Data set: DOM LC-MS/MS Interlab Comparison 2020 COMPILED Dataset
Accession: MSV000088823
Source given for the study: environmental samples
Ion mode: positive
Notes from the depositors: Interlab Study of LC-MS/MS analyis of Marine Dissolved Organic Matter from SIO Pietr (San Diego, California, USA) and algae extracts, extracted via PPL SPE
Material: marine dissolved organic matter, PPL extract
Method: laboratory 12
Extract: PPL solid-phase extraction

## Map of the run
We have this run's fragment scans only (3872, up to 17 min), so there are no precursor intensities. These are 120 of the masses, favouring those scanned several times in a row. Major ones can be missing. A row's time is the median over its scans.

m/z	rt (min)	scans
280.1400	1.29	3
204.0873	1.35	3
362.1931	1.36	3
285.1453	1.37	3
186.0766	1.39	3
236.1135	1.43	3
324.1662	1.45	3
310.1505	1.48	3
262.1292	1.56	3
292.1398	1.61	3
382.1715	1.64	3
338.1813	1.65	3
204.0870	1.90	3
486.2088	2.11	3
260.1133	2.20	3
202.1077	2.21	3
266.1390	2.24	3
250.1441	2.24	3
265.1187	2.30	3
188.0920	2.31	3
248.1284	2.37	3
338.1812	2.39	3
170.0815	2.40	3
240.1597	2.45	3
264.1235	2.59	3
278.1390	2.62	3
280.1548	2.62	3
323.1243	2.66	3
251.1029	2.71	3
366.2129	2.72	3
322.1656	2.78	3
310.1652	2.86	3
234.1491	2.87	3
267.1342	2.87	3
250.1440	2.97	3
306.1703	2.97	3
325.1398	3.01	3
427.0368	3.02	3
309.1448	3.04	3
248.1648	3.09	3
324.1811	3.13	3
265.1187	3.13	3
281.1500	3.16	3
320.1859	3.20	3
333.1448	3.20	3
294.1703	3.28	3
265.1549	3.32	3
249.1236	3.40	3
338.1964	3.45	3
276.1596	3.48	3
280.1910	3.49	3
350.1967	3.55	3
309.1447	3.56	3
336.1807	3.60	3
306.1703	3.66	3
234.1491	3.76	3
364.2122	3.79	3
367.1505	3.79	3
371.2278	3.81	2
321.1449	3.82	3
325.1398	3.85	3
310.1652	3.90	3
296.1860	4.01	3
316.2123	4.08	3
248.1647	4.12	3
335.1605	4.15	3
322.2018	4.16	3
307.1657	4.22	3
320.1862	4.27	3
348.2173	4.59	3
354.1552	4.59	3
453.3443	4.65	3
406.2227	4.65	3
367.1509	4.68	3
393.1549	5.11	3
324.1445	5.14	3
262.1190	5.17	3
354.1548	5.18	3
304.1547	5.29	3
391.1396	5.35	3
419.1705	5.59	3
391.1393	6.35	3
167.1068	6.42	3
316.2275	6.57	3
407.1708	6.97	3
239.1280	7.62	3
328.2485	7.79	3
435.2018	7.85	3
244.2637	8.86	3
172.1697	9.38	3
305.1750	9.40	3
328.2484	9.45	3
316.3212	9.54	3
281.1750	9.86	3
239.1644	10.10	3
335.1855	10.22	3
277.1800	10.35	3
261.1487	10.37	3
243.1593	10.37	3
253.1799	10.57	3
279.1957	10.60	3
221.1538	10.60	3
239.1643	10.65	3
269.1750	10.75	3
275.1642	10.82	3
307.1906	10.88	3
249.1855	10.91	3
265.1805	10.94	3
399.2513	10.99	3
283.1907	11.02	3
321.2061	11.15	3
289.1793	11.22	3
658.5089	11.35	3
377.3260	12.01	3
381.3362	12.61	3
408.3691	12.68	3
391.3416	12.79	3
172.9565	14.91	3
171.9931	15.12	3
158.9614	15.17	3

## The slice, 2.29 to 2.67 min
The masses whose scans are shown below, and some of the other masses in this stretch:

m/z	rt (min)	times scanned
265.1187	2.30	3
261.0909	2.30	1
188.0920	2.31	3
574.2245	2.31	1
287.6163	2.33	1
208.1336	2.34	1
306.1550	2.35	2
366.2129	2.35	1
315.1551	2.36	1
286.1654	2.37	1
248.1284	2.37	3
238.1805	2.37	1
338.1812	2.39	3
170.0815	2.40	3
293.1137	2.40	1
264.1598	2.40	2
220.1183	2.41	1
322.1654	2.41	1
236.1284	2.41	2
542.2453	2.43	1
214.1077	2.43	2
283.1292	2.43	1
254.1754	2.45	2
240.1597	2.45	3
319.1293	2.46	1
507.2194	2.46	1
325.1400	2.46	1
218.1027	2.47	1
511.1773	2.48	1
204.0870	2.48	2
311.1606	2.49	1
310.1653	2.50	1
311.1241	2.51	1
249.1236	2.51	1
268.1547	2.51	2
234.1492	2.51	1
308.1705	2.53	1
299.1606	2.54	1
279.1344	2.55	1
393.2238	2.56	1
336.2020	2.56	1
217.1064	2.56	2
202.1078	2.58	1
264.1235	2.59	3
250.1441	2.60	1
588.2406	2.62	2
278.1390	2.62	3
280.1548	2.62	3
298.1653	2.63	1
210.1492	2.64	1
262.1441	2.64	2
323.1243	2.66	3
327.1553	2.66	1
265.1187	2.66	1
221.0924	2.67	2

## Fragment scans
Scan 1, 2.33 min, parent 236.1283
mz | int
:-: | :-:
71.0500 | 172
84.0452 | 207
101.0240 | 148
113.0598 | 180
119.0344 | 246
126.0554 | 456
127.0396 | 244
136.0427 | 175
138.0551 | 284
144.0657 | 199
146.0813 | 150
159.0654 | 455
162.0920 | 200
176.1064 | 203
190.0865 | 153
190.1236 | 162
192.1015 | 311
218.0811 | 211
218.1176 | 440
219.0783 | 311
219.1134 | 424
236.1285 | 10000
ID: Best ion formula, uncertain: C13H18NO3+.
Assigned peaks:
- m/z 71.0500 C4H7O+ (C9H11NO2 lost)
- m/z 84.0452 C4H6NO+ (C9H12O2 lost)
- m/z 101.0240 C4H5O3+ (C9H13N lost)
- m/z 113.0598 C6H9O2+ (C7H9NO lost)
- m/z 126.0554 C6H8NO2+ (C7H10O lost)
- m/z 127.0396 C6H7O3+ (C7H11N lost)
- m/z 138.0551 C7H8NO2+ (C6H10O lost)
- m/z 144.0657 C6H10NO3+ (C7H8 lost)
- m/z 146.0813 C6H12NO3+ (C7H6 lost)
- m/z 162.0920 C10H12NO+ (C3H6O2 lost)
- m/z 190.0865 C11H12NO2+ (C2H6O lost)
- m/z 190.1236 C12H16NO+ (CH2O2 lost)
- m/z 218.1176 C13H16NO2+ (H2O lost)
- m/z 236.1285 precursor

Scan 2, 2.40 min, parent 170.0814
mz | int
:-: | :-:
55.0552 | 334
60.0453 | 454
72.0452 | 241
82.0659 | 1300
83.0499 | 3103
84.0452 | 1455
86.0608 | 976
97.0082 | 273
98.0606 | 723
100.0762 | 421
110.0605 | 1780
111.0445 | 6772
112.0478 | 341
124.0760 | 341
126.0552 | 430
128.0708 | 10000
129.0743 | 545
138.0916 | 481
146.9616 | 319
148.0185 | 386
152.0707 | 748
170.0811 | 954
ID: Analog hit: 2-Acetamidophenol | CC(=O)Nc1ccccc1O | [M+H]+ | delta +18.0106 | +H2O. Ion formula C8H12NO3+. The link is tentative.
Assigned peaks:
- m/z 82.0659 C5H8N+ (C3H4O3 lost)
- m/z 83.0499 C5H7O+ (C3H5NO2 lost)
- m/z 98.0606 C5H8NO+ (C3H4O2 lost)
- m/z 100.0762 C5H10NO+ (C3H2O2 lost)
- m/z 110.0605 C6H8NO+ (C2H4O2 lost)
- m/z 111.0445 C6H7O2+ (C2H5NO lost)
- m/z 128.0708 C6H10NO2+ (C2H2O lost)
- m/z 152.0707 C8H10NO2+ (H2O lost)
- m/z 170.0811 precursor

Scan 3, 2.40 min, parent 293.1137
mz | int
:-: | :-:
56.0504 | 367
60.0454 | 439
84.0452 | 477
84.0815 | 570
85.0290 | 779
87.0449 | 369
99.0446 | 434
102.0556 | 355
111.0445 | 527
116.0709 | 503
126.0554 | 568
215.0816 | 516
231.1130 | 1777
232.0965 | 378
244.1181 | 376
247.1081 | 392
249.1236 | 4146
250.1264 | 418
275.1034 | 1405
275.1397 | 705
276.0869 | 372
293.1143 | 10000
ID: Composition C14H17N2O5+; not identified further.
Assigned peaks:
- m/z 56.0504 C3H6N+
- m/z 60.0454 C2H6NO+
- m/z 84.0452 C4H6NO+
- m/z 84.0815 C5H10N+
- m/z 85.0290 C4H5O2+
- m/z 87.0449 C4H7O2+
- m/z 99.0446 C5H7O2+ (C9H10N2O3 lost)
- m/z 102.0556 C4H8NO2+ (C10H9NO3 lost)
- m/z 111.0445 C6H7O2+ (C8H10N2O3 lost)
- m/z 116.0709 C5H10NO2+ (C9H7NO3 lost)
- m/z 126.0554 C6H8NO2+ (C8H9NO3 lost)
- m/z 215.0816 C12H11N2O2+ (C2H6O3 lost)
- m/z 231.1130 C13H15N2O2+ (CH2O3 lost)
- m/z 232.0965 C13H14NO3+ (CH3NO2 lost)
- m/z 247.1081 C13H15N2O3+ (CH2O2 lost)
- m/z 249.1236 C13H17N2O3+ (CO2 lost)
- m/z 275.1034 C14H15N2O4+ (H2O lost)
- m/z 276.0869 C14H14NO5+ (NH3 lost)
- m/z 293.1143 precursor

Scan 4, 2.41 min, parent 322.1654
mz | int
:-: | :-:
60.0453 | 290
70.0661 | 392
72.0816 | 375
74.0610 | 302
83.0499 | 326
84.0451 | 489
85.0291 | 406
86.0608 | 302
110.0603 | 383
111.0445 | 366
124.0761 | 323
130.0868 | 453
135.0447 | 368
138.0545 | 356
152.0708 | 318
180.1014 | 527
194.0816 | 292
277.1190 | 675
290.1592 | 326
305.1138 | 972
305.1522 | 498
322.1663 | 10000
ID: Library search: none. No confident formula. Low-mass fragments fit 130.0868 C6H12NO2+, 111.0445 C6H7O2+, 86.0608 C4H8NO+, 85.0291 C4H5O2+, 84.0451 C4H6NO+, 83.0499 C5H7O+, 74.0610 C3H8NO+, 72.0816 C4H10N+, 70.0661 C4H8N+, 60.0453 C2H6NO+. Commonly read as 84.0451 (glutamate or glutamine fragment), 70.0661 (proline immonium), though other structures fit.

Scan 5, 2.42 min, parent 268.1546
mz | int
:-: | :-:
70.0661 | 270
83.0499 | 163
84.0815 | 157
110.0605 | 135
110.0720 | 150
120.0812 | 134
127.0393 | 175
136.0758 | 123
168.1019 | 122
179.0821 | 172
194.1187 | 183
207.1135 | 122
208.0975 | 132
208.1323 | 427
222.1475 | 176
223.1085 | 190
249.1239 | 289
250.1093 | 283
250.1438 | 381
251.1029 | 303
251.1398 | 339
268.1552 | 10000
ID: Best ion formula, uncertain: C14H22NO4+.
Ranked candidates for C14H21NO4 [M+H]+:
- Aspersitin, CCC(C)C(=O)C1=C(N)C(C)(O)C(=O)C(C)=C1OC (15%)
- CCC1CC2C(=O)N(C(CC)CC(=O)O)C(=O)C2C1 (3%)
- not listed (82%)
Assigned peaks:
- m/z 70.0661 C4H8N+ (C10H14O4 lost)
- m/z 83.0499 C5H7O+ (C9H15NO3 lost)
- m/z 84.0815 C5H10N+ (C9H12O4 lost)
- m/z 110.0605 C6H8NO+ (C8H14O3 lost)
- m/z 120.0812 C8H10N+ (C6H12O4 lost)
- m/z 127.0393 C6H7O3+ (C8H15NO lost)
- m/z 136.0758 C8H10NO+ (C6H12O3 lost)
- m/z 168.1019 C9H14NO2+ (C5H8O2 lost)
- m/z 194.1187 C11H16NO2+ (C3H6O2 lost)
- m/z 208.0975 C11H14NO3+ (C3H8O lost)
- m/z 250.1438 C14H20NO3+ (H2O lost)
- m/z 268.1552 precursor

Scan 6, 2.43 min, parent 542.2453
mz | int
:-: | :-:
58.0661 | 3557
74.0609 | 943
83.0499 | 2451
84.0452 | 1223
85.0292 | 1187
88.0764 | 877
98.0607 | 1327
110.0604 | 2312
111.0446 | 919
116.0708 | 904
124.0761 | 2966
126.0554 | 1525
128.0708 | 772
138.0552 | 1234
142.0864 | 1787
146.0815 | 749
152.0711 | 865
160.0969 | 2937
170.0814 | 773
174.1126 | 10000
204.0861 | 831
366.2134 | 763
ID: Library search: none. Candidate ion formulas, none certain: C22H40NO14+ 0.82; C26H40NO9S+ 0.15. Assuming C22H40NO14+: assigned ions: 366.2134 C16H32NO8+, 174.1126 C8H16NO3+, 170.0814 C8H12NO3+, 160.0969 C7H14NO3+, 152.0711 C8H10NO2+, 111.0446 C6H7O2+, 85.0292 C4H5O2+, 83.0499 C5H7O+.

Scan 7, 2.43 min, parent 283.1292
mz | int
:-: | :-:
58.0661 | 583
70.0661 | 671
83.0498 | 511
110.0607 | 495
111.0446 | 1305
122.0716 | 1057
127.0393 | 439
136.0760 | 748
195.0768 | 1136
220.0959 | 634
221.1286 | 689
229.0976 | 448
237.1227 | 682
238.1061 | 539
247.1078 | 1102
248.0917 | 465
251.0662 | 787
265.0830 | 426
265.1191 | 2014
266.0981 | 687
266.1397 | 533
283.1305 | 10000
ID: Composition C13H19N2O5+; not identified further.
Assigned peaks:
- m/z 58.0661 C3H8N+
- m/z 70.0661 C4H8N+
- m/z 83.0498 C5H7O+
- m/z 110.0607 C6H8NO+ (C7H11NO4 lost)
- m/z 111.0446 C6H7O2+ (C7H12N2O3 lost)
- m/z 127.0393 C6H7O3+ (C7H12N2O2 lost)
- m/z 136.0760 C8H10NO+ (C5H9NO4 lost)
- m/z 195.0768 C9H11N2O3+ (C4H8O2 lost)
- m/z 221.1286 C12H17N2O2+ (CH2O3 lost)
- m/z 229.0976 C13H13N2O2+ (3 H2O lost)
- m/z 247.1078 C13H15N2O3+ (2 H2O lost)
- m/z 248.0917 C13H14NO4+ (H2O + NH3 lost)
- m/z 265.1191 C13H17N2O4+ (H2O lost)
- m/z 283.1305 precursor

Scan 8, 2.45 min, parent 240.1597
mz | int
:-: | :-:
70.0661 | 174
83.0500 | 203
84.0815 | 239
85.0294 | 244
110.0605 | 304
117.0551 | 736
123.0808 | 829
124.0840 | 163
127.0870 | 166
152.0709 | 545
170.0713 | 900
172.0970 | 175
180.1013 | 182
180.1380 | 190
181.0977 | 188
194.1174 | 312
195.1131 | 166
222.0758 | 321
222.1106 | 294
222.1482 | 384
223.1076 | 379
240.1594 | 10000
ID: C13H22NO3+; most likely C13H21NO3 as [M+H]+. No structure assigned.
Assigned peaks:
- m/z 70.0661 C4H8N+ (C9H14O3 lost)
- m/z 83.0500 C5H7O+ (C8H15NO2 lost)
- m/z 84.0815 C5H10N+ (C8H12O3 lost)
- m/z 85.0294 C4H5O2+ (C9H17NO lost)
- m/z 110.0605 C6H8NO+ (C7H14O2 lost)
- m/z 117.0551 C5H9O3+ (C8H13N lost)
- m/z 152.0709 C8H10NO2+ (C5H12O lost)
- m/z 172.0970 C8H14NO3+ (C5H8 lost)
- m/z 180.1380 C11H18NO+ (C2H4O2 lost)
- m/z 194.1174 C11H16NO2+ (C2H6O lost)
- m/z 240.1594 precursor

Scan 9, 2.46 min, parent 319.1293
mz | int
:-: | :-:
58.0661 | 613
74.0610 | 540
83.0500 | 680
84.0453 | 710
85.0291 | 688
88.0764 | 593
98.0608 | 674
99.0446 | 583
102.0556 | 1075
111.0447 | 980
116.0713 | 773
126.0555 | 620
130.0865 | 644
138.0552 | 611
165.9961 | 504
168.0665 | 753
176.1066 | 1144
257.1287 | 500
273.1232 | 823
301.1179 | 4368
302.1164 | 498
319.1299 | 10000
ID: Best ion formula, uncertain: C16H19N2O5+.
Assigned peaks:
- m/z 58.0661 C3H8N+
- m/z 74.0610 C3H8NO+
- m/z 83.0500 C5H7O+
- m/z 84.0453 C4H6NO+
- m/z 85.0291 C4H5O2+
- m/z 88.0764 C4H10NO+
- m/z 98.0608 C5H8NO+
- m/z 99.0446 C5H7O2+
- m/z 102.0556 C4H8NO2+
- m/z 111.0447 C6H7O2+
- m/z 116.0713 C5H10NO2+
- m/z 126.0555 C6H8NO2+ (C10H11NO3 lost)
- m/z 130.0865 C6H12NO2+ (C10H7NO3 lost)
- m/z 138.0552 C7H8NO2+ (C9H11NO3 lost)
- m/z 168.0665 C8H10NO3+ (C8H9NO2 lost)
- m/z 257.1287 C15H17N2O2+ (CH2O3 lost)
- m/z 273.1232 C15H17N2O3+ (CH2O2 lost)
- m/z 301.1179 C16H17N2O4+ (H2O lost)
- m/z 319.1299 precursor

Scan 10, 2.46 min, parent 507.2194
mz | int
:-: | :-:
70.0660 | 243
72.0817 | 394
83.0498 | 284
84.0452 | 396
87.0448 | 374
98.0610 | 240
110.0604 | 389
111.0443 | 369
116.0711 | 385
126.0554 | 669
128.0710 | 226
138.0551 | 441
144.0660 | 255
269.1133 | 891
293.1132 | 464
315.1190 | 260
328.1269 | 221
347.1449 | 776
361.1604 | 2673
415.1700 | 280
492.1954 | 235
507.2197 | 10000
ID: Best ion formula, uncertain: C21H35N2O12+.
Assigned peaks:
- m/z 70.0660 C4H8N+
- m/z 72.0817 C4H10N+
- m/z 83.0498 C5H7O+
- m/z 84.0452 C4H6NO+
- m/z 87.0448 C4H7O2+
- m/z 98.0610 C5H8NO+
- m/z 110.0604 C6H8NO+
- m/z 111.0443 C6H7O2+
- m/z 116.0711 C5H10NO2+
- m/z 126.0554 C6H8NO2+
- m/z 128.0710 C6H10NO2+
- m/z 138.0551 C7H8NO2+
- m/z 144.0660 C6H10NO3+
- m/z 269.1133 C12H17N2O5+
- m/z 315.1190 C13H19N2O7+ (C8H16O5 lost)
- m/z 347.1449 C14H23N2O8+ (C7H12O4 lost)
- m/z 361.1604 C15H25N2O8+ (C6H10O4 lost)
- m/z 507.2197 precursor

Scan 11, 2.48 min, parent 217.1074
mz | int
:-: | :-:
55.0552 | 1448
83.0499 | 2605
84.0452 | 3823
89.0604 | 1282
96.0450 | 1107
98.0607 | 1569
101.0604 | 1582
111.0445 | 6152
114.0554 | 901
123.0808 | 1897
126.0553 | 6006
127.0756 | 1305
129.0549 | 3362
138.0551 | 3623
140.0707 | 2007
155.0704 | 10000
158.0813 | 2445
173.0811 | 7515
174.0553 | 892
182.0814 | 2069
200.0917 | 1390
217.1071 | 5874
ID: Best ion formula, uncertain: C10H17O5+.
Assigned peaks:
- m/z 55.0552 C4H7+ (C6H10O5 lost)
- m/z 83.0499 C5H7O+ (C5H10O4 lost)
- m/z 89.0604 C4H9O2+ (C6H8O3 lost)
- m/z 101.0604 C5H9O2+ (C5H8O3 lost)
- m/z 111.0445 C6H7O2+ (C4H10O3 lost)
- m/z 127.0756 C7H11O2+ (C3H6O3 lost)
- m/z 129.0549 C6H9O3+ (C4H8O2 lost)
- m/z 155.0704 C8H11O3+ (C2H6O2 lost)
- m/z 173.0811 C8H13O4+ (C2H4O lost)
- m/z 217.1071 precursor

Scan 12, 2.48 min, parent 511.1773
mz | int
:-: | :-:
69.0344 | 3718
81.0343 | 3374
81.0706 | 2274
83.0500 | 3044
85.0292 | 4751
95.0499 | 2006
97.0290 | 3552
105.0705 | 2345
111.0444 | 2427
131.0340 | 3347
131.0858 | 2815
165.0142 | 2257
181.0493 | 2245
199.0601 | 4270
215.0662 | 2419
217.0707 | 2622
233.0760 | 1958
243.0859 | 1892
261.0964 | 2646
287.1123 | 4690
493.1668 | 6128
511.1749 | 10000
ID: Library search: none. Candidate ion formulas, none certain: C19H31N2O14+ 0.76. Assuming C19H31N2O14+: peaks explained: 493.1668 C19H29N2O13+, 287.1123 C13H19O7+, 261.0964 C11H17O7+, 243.0859 C11H15O6+, 217.0707 C9H13O6+, 215.0662 C8H11N2O5+, 199.0601 C9H11O5+, 181.0493 C9H9O4+, 165.0142 C3H5N2O6+, 131.0858 C10H11+, 131.0340 C5H7O4+, 111.0444 C6H7O2+, 105.0705 C8H9+, 97.0290 C5H5O2+, 95.0499 C6H7O+, 85.0292 C4H5O2+, 83.0500 C5H7O+, 81.0706 C6H9+, 81.0343 C5H5O+, 69.0344 C4H5O+. Losses from the precursor: H2O to 493.1668.

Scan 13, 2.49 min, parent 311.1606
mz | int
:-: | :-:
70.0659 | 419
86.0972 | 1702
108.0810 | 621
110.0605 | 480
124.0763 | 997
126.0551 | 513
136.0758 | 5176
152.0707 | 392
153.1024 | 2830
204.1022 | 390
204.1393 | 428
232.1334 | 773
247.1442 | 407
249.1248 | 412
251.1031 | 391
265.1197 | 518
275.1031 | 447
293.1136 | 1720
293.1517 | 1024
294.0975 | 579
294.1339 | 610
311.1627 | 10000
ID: C15H23N2O5+; most likely C15H22N2O5 as [M+H]+. No structure assigned.
Ranked candidates for C15H22N2O5 [M+H]+:
- NCCCCC(NC(Cc1ccc(O)cc1)C(=O)O)C(=O)O (10%)
- NC(CCCCNC(Cc1ccc(O)cc1)C(=O)O)C(=O)O (8%)
- not listed (82%)
Assigned peaks:
- m/z 70.0659 C4H8N+
- m/z 86.0972 C5H12N+
- m/z 108.0810 C7H10N+
- m/z 110.0605 C6H8NO+
- m/z 124.0763 C7H10NO+ (C8H13NO4 lost)
- m/z 126.0551 C6H8NO2+ (C9H15NO3 lost)
- m/z 136.0758 C8H10NO+ (C7H13NO4 lost)
- m/z 152.0707 C8H10NO2+ (C7H13NO3 lost)
- m/z 153.1024 C8H13N2O+ (C7H10O4 lost)
- m/z 204.1022 C12H14NO2+ (C3H9NO3 lost)
- m/z 204.1393 C13H18NO+ (C2H5NO4 lost)
- m/z 232.1334 C14H18NO2+ (CH5NO3 lost)
- m/z 247.1442 C14H19N2O2+ (CH2O2 + H2O lost)
- m/z 249.1248 C13H17N2O3+ (C2H6O2 lost)
- m/z 251.1031 C12H15N2O4+ (C3H8O lost)
- m/z 265.1197 C13H17N2O4+ (C2H6O lost)
- m/z 293.1517 C15H21N2O4+ (H2O lost)
- m/z 294.1339 C15H20NO5+ (NH3 lost)
- m/z 311.1627 precursor

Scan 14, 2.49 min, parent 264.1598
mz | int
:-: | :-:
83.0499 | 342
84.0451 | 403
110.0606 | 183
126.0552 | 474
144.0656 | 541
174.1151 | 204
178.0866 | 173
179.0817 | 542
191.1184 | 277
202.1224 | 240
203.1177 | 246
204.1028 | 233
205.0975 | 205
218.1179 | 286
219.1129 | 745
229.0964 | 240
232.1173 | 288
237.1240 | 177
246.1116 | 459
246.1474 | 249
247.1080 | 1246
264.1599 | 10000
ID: Best ion formula, uncertain: C15H22NO3+.

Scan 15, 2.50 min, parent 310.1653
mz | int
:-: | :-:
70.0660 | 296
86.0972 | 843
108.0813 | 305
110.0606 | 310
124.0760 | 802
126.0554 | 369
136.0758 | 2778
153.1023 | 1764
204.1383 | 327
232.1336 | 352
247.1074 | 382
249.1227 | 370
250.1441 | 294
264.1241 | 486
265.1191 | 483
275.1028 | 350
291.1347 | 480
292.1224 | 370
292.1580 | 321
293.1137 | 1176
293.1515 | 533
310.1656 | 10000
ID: Best ion formula, uncertain: C16H24NO5+. This scan alone may not settle the call.
Assigned peaks:
- m/z 70.0660 C4H8N+
- m/z 86.0972 C5H12N+
- m/z 108.0813 C7H10N+
- m/z 110.0606 C6H8NO+
- m/z 124.0760 C7H10NO+ (C9H14O4 lost)
- m/z 126.0554 C6H8NO2+ (C10H16O3 lost)
- m/z 136.0758 C8H10NO+ (C8H14O4 lost)
- m/z 204.1383 C13H18NO+ (C3H6O4 lost)
- m/z 232.1336 C14H18NO2+ (C2H6O3 lost)
- m/z 250.1441 C14H20NO3+ (C2H4O2 lost)
- m/z 264.1241 C14H18NO4+ (C2H6O lost)
- m/z 310.1656 precursor

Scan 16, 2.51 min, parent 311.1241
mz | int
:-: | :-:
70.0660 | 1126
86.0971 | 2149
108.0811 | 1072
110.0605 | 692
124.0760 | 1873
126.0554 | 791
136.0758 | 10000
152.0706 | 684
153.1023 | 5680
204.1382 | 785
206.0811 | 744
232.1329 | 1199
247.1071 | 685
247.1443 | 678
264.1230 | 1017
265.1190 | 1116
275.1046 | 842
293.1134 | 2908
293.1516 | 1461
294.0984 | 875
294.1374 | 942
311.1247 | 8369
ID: C14H19N2O6+; most likely C14H18N2O6 as [M+H]+. No structure assigned. Likely class: Carboxylic acids and derivatives.
Ranked candidates for C14H18N2O6 [M+H]+:
- tyrosylglutamic acid, NC(Cc1ccc(O)cc1)C(=O)NC(CCC(=O)O)C(=O)O (30%)
- Glutamyltyrosine, NC(CCC(=O)NC(Cc1ccc(O)cc1)C(=O)O)C(=O)O (6%)
- NC(CCC(=O)O)C(=O)OC(=O)C(N)Cc1ccc(O)cc1 (5%)
- NC(Cc1ccc(OC(=O)C(N)CCC(=O)O)cc1)C(=O)O (3%)
- NC(CCC(=O)OC(=O)C(N)Cc1ccc(O)cc1)C(=O)O (3%)
- not listed (53%)
Assigned peaks:
- m/z 70.0660 C4H8N+
- m/z 86.0971 C5H12N+
- m/z 108.0811 C7H10N+
- m/z 110.0605 C6H8NO+
- m/z 124.0760 C7H10NO+ (C7H9NO5 lost)
- m/z 126.0554 C6H8NO2+ (C8H11NO4 lost)
- m/z 136.0758 C8H10NO+ (C6H9NO5 lost)
- m/z 152.0706 C8H10NO2+ (C6H9NO4 lost)
- m/z 153.1023 C8H13N2O+ (C6H6O5 lost)
- m/z 204.1382 C13H18NO+ (CHNO5 lost)
- m/z 206.0811 C11H12NO3+ (C3H7NO3 lost)
- m/z 265.1190 C13H17N2O4+ (CH2O2 lost)
- m/z 275.1046 C14H15N2O4+ (2 H2O lost)
- m/z 293.1134 C14H17N2O5+ (H2O lost)
- m/z 294.0984 C14H16NO6+ (NH3 lost)
- m/z 311.1247 precursor

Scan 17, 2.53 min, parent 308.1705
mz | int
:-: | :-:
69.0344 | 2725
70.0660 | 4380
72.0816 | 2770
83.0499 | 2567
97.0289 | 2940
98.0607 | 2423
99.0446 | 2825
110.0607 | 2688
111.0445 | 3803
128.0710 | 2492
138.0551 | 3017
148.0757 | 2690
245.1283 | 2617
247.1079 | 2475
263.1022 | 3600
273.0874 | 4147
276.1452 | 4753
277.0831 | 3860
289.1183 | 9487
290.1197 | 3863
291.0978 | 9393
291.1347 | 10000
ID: Best ion formula, uncertain: C13H26NO7+. This spectrum alone may not be enough to confirm it.
Assigned peaks:
- m/z 69.0344 C4H5O+
- m/z 83.0499 C5H7O+
- m/z 97.0289 C5H5O2+
- m/z 99.0446 C5H7O2+
- m/z 111.0445 C6H7O2+
- m/z 276.1452 C12H22NO6+ (CH4O lost)

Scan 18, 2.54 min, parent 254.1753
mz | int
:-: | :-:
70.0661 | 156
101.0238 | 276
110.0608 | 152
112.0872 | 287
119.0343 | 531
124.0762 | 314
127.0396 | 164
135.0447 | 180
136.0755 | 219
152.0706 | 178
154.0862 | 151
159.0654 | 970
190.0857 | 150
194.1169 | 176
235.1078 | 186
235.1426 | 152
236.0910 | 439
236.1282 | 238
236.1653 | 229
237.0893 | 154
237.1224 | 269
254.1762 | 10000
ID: Best ion formula, uncertain: C14H24NO3+.
Assigned peaks:
- m/z 70.0661 C4H8N+ (C10H16O3 lost)
- m/z 101.0238 C4H5O3+ (C10H19N lost)
- m/z 110.0608 C6H8NO+ (C8H16O2 lost)
- m/z 124.0762 C7H10NO+ (C7H14O2 lost)
- m/z 127.0396 C6H7O3+ (C8H17N lost)
- m/z 135.0447 C8H7O2+
- m/z 136.0755 C8H10NO+ (C6H14O2 lost)
- m/z 152.0706 C8H10NO2+ (C6H14O lost)
- m/z 154.0862 C8H12NO2+ (C6H12O lost)
- m/z 236.1653 C14H22NO2+ (H2O lost)
- m/z 254.1762 precursor

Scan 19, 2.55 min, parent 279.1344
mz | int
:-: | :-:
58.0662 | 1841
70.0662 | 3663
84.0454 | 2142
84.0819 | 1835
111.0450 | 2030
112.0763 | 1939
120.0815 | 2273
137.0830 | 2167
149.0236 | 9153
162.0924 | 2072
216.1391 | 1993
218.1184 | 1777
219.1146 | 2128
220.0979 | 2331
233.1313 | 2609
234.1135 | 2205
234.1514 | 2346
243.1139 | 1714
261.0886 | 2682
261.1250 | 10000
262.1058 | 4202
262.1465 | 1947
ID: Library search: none. No confident formula. Losses from the precursor: H2O to 261.1250, 2 H2O to 243.1139, CH3NO to 234.1135, C2H4O2 to 219.1146. Low-mass fragments fit 120.0815 C8H10N+, 112.0763 C6H10NO+, 111.0450 C6H7O2+, 84.0819 C5H10N+, 84.0454 C4H6NO+, 70.0662 C4H8N+, 58.0662 C3H8N+. Commonly read as 120.0815 (phenylalanine immonium), 84.0819 (lysine or pipecolate immonium), 84.0454 (glutamate or glutamine fragment), though other structures fit.

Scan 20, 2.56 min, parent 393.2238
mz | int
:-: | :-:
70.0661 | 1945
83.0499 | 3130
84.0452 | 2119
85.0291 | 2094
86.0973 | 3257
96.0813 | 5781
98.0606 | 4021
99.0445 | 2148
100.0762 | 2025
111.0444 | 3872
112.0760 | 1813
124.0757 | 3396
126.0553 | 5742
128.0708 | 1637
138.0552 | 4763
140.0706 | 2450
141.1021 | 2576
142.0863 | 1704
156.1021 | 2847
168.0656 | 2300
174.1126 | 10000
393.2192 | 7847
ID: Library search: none. Candidate ion formulas, none certain: C17H33N2O8+ 0.41. Low-mass fragments fit 100.0762 C5H10NO+, 99.0445 C5H7O2+, 98.0606 C5H8NO+, 96.0813 C6H10N+, 86.0973 C5H12N+, 85.0291 C4H5O2+, 84.0452 C4H6NO+, 83.0499 C5H7O+, 70.0661 C4H8N+. Commonly read as 86.0973 (leucine or isoleucine immonium), 84.0452 (glutamate or glutamine fragment), 70.0661 (proline immonium), though other structures fit.

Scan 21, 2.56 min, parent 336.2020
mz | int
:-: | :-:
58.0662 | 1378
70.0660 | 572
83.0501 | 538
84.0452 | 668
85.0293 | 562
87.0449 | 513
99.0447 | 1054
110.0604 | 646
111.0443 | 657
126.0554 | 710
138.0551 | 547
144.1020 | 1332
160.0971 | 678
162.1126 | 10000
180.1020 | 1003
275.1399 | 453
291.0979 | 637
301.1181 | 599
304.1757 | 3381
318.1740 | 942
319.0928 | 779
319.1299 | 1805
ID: C15H30NO7+; most likely C15H29NO7 as [M+H]+. No structure assigned.
Assigned peaks:
- m/z 58.0662 C3H8N+
- m/z 70.0660 C4H8N+
- m/z 83.0501 C5H7O+
- m/z 84.0452 C4H6NO+
- m/z 85.0293 C4H5O2+
- m/z 87.0449 C4H7O2+
- m/z 99.0447 C5H7O2+
- m/z 110.0604 C6H8NO+
- m/z 111.0443 C6H7O2+
- m/z 126.0554 C6H8NO2+
- m/z 138.0551 C7H8NO2+
- m/z 144.1020 C7H14NO2+ (C8H16O5 lost)
- m/z 160.0971 C7H14NO3+ (C8H16O4 lost)
- m/z 162.1126 C7H16NO3+ (C8H14O4 lost)
- m/z 180.1020 C10H14NO2+
- m/z 304.1757 C14H26NO6+ (CH4O lost)

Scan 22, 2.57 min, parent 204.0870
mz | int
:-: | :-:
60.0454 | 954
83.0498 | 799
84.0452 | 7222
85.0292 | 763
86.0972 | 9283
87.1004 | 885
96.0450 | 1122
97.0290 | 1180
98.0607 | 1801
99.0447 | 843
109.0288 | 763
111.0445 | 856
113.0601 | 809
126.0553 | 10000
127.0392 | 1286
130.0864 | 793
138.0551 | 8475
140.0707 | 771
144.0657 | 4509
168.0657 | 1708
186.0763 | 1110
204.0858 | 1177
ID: [M+H-H2O]+ of C8H15NO6; probably N-acetylglucosamine, CC(=O)NC1C(O)OC(CO)C(O)C1O or a near isomer. Likely class: Organooxygen compounds.
Ranked candidates for C8H15NO6 [M+H-H2O]+:
- N-acetylglucosamine, CC(=O)NC1C(O)OC(CO)C(O)C1O (44%)
- N-Acetyl-D-Mannosamine, CC(=O)NC(C=O)C(O)C(O)C(O)CO (5%)
- not listed (51%)
Assigned peaks:
- m/z 60.0454 C2H6NO+ (C6H8O4 lost)
- m/z 83.0498 C5H7O+ (C3H7NO4 lost)
- m/z 84.0452 C4H6NO+ (C4H8O4 lost)
- m/z 85.0292 C4H5O2+ (C4H9NO3 lost)
- m/z 86.0972 C5H12N+ (C3H2O5 lost)
- m/z 96.0450 C5H6NO+ (C3H8O4 lost)
- m/z 97.0290 C5H5O2+ (C3H9NO3 lost)
- m/z 98.0607 C5H8NO+ (C3H6O4 lost)
- m/z 99.0447 C5H7O2+ (C3H7NO3 lost)
- m/z 109.0288 C6H5O2+
- m/z 111.0445 C6H7O2+ (C2H7NO3 lost)
- m/z 113.0601 C6H9O2+ (C2H5NO3 lost)
- m/z 126.0553 C6H8NO2+ (C2H6O3 lost)
- m/z 127.0392 C6H7O3+ (C2H7NO2 lost)
- m/z 130.0864 C6H12NO2+ (C2H2O3 lost)
- m/z 138.0551 C7H8NO2+
- m/z 140.0707 C7H10NO2+ (CH2O2 + H2O lost)
- m/z 144.0657 C6H10NO3+ (C2H4O2 lost)
- m/z 168.0657 C8H10NO3+ (2 H2O lost)
- m/z 186.0763 C8H12NO4+ (H2O lost)
- m/z 204.0858 precursor

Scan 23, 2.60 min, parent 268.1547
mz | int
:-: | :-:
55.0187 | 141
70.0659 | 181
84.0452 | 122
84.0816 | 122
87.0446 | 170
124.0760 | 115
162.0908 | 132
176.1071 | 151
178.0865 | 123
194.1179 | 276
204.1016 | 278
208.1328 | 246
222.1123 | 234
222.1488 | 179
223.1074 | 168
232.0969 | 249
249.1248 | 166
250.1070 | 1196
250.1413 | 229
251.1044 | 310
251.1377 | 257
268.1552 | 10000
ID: Best ion formula, uncertain: C14H22NO4+. Another ion of the same compound would help confirm this.

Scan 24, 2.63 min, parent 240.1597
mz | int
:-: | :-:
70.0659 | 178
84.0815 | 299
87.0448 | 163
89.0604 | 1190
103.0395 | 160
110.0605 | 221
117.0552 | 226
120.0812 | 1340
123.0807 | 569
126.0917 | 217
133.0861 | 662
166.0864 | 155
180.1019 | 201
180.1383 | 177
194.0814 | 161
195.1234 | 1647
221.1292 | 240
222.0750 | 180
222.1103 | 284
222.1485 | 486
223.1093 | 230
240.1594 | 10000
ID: C13H22NO3+; most likely C13H21NO3 as [M+H]+. No structure assigned.
Assigned peaks:
- m/z 70.0659 C4H8N+ (C9H14O3 lost)
- m/z 84.0815 C5H10N+ (C8H12O3 lost)
- m/z 87.0448 C4H7O2+ (C9H15NO lost)
- m/z 103.0395 C4H7O3+ (C9H15N lost)
- m/z 110.0605 C6H8NO+ (C7H14O2 lost)
- m/z 117.0552 C5H9O3+ (C8H13N lost)
- m/z 120.0812 C8H10N+ (C5H12O3 lost)
- m/z 126.0917 C7H12NO+ (C6H10O2 lost)
- m/z 166.0864 C9H12NO2+ (C4H10O lost)
- m/z 180.1019 C10H14NO2+ (C3H8O lost)
- m/z 180.1383 C11H18NO+ (C2H4O2 lost)
- m/z 222.1485 C13H20NO2+ (H2O lost)
- m/z 240.1594 precursor

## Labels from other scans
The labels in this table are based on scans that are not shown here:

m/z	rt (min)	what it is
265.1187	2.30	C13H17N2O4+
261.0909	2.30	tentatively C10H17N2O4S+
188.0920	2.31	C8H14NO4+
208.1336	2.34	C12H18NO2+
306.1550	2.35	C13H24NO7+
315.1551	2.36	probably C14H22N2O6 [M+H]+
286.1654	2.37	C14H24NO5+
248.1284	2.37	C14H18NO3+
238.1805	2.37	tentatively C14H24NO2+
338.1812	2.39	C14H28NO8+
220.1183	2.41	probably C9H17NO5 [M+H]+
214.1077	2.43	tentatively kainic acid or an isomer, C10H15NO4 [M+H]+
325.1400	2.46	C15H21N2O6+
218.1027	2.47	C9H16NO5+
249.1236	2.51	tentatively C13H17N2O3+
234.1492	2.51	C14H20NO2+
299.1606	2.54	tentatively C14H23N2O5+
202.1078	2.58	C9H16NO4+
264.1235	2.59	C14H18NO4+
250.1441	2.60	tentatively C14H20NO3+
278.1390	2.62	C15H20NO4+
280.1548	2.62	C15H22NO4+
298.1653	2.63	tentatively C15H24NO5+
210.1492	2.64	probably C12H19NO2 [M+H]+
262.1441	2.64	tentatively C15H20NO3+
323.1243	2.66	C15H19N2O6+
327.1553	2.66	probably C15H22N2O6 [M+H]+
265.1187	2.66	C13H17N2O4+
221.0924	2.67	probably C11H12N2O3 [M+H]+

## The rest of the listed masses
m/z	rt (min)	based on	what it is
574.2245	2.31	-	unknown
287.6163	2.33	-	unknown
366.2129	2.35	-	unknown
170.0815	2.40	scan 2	C8H12NO3+
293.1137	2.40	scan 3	C14H17N2O5+
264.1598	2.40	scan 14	tentatively C15H22NO3+
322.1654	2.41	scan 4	unknown
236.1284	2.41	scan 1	tentatively C13H18NO3+
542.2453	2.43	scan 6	unknown
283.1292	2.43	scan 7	C13H19N2O5+
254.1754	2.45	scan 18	tentatively C14H24NO3+
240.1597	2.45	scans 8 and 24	probably C13H21NO3 [M+H]+
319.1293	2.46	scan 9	tentatively C16H19N2O5+
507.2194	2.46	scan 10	tentatively C21H35N2O12+
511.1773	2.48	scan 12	unknown
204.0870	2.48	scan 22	likely N-acetylglucosamine or an isomer, C8H15NO6 [M+H-H2O]+
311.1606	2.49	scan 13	probably C15H22N2O5 [M+H]+
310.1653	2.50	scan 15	tentatively C16H24NO5+
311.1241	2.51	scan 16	probably C14H18N2O6 [M+H]+
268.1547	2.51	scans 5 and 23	tentatively C14H22NO4+
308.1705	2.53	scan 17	tentatively C13H26NO7+
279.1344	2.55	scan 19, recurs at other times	unknown (perhaps background, or a peak's tail)
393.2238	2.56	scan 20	unknown
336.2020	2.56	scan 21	probably C15H29NO7 [M+H]+
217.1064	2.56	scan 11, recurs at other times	tentatively C10H17O5+ (perhaps background, or a peak's tail)
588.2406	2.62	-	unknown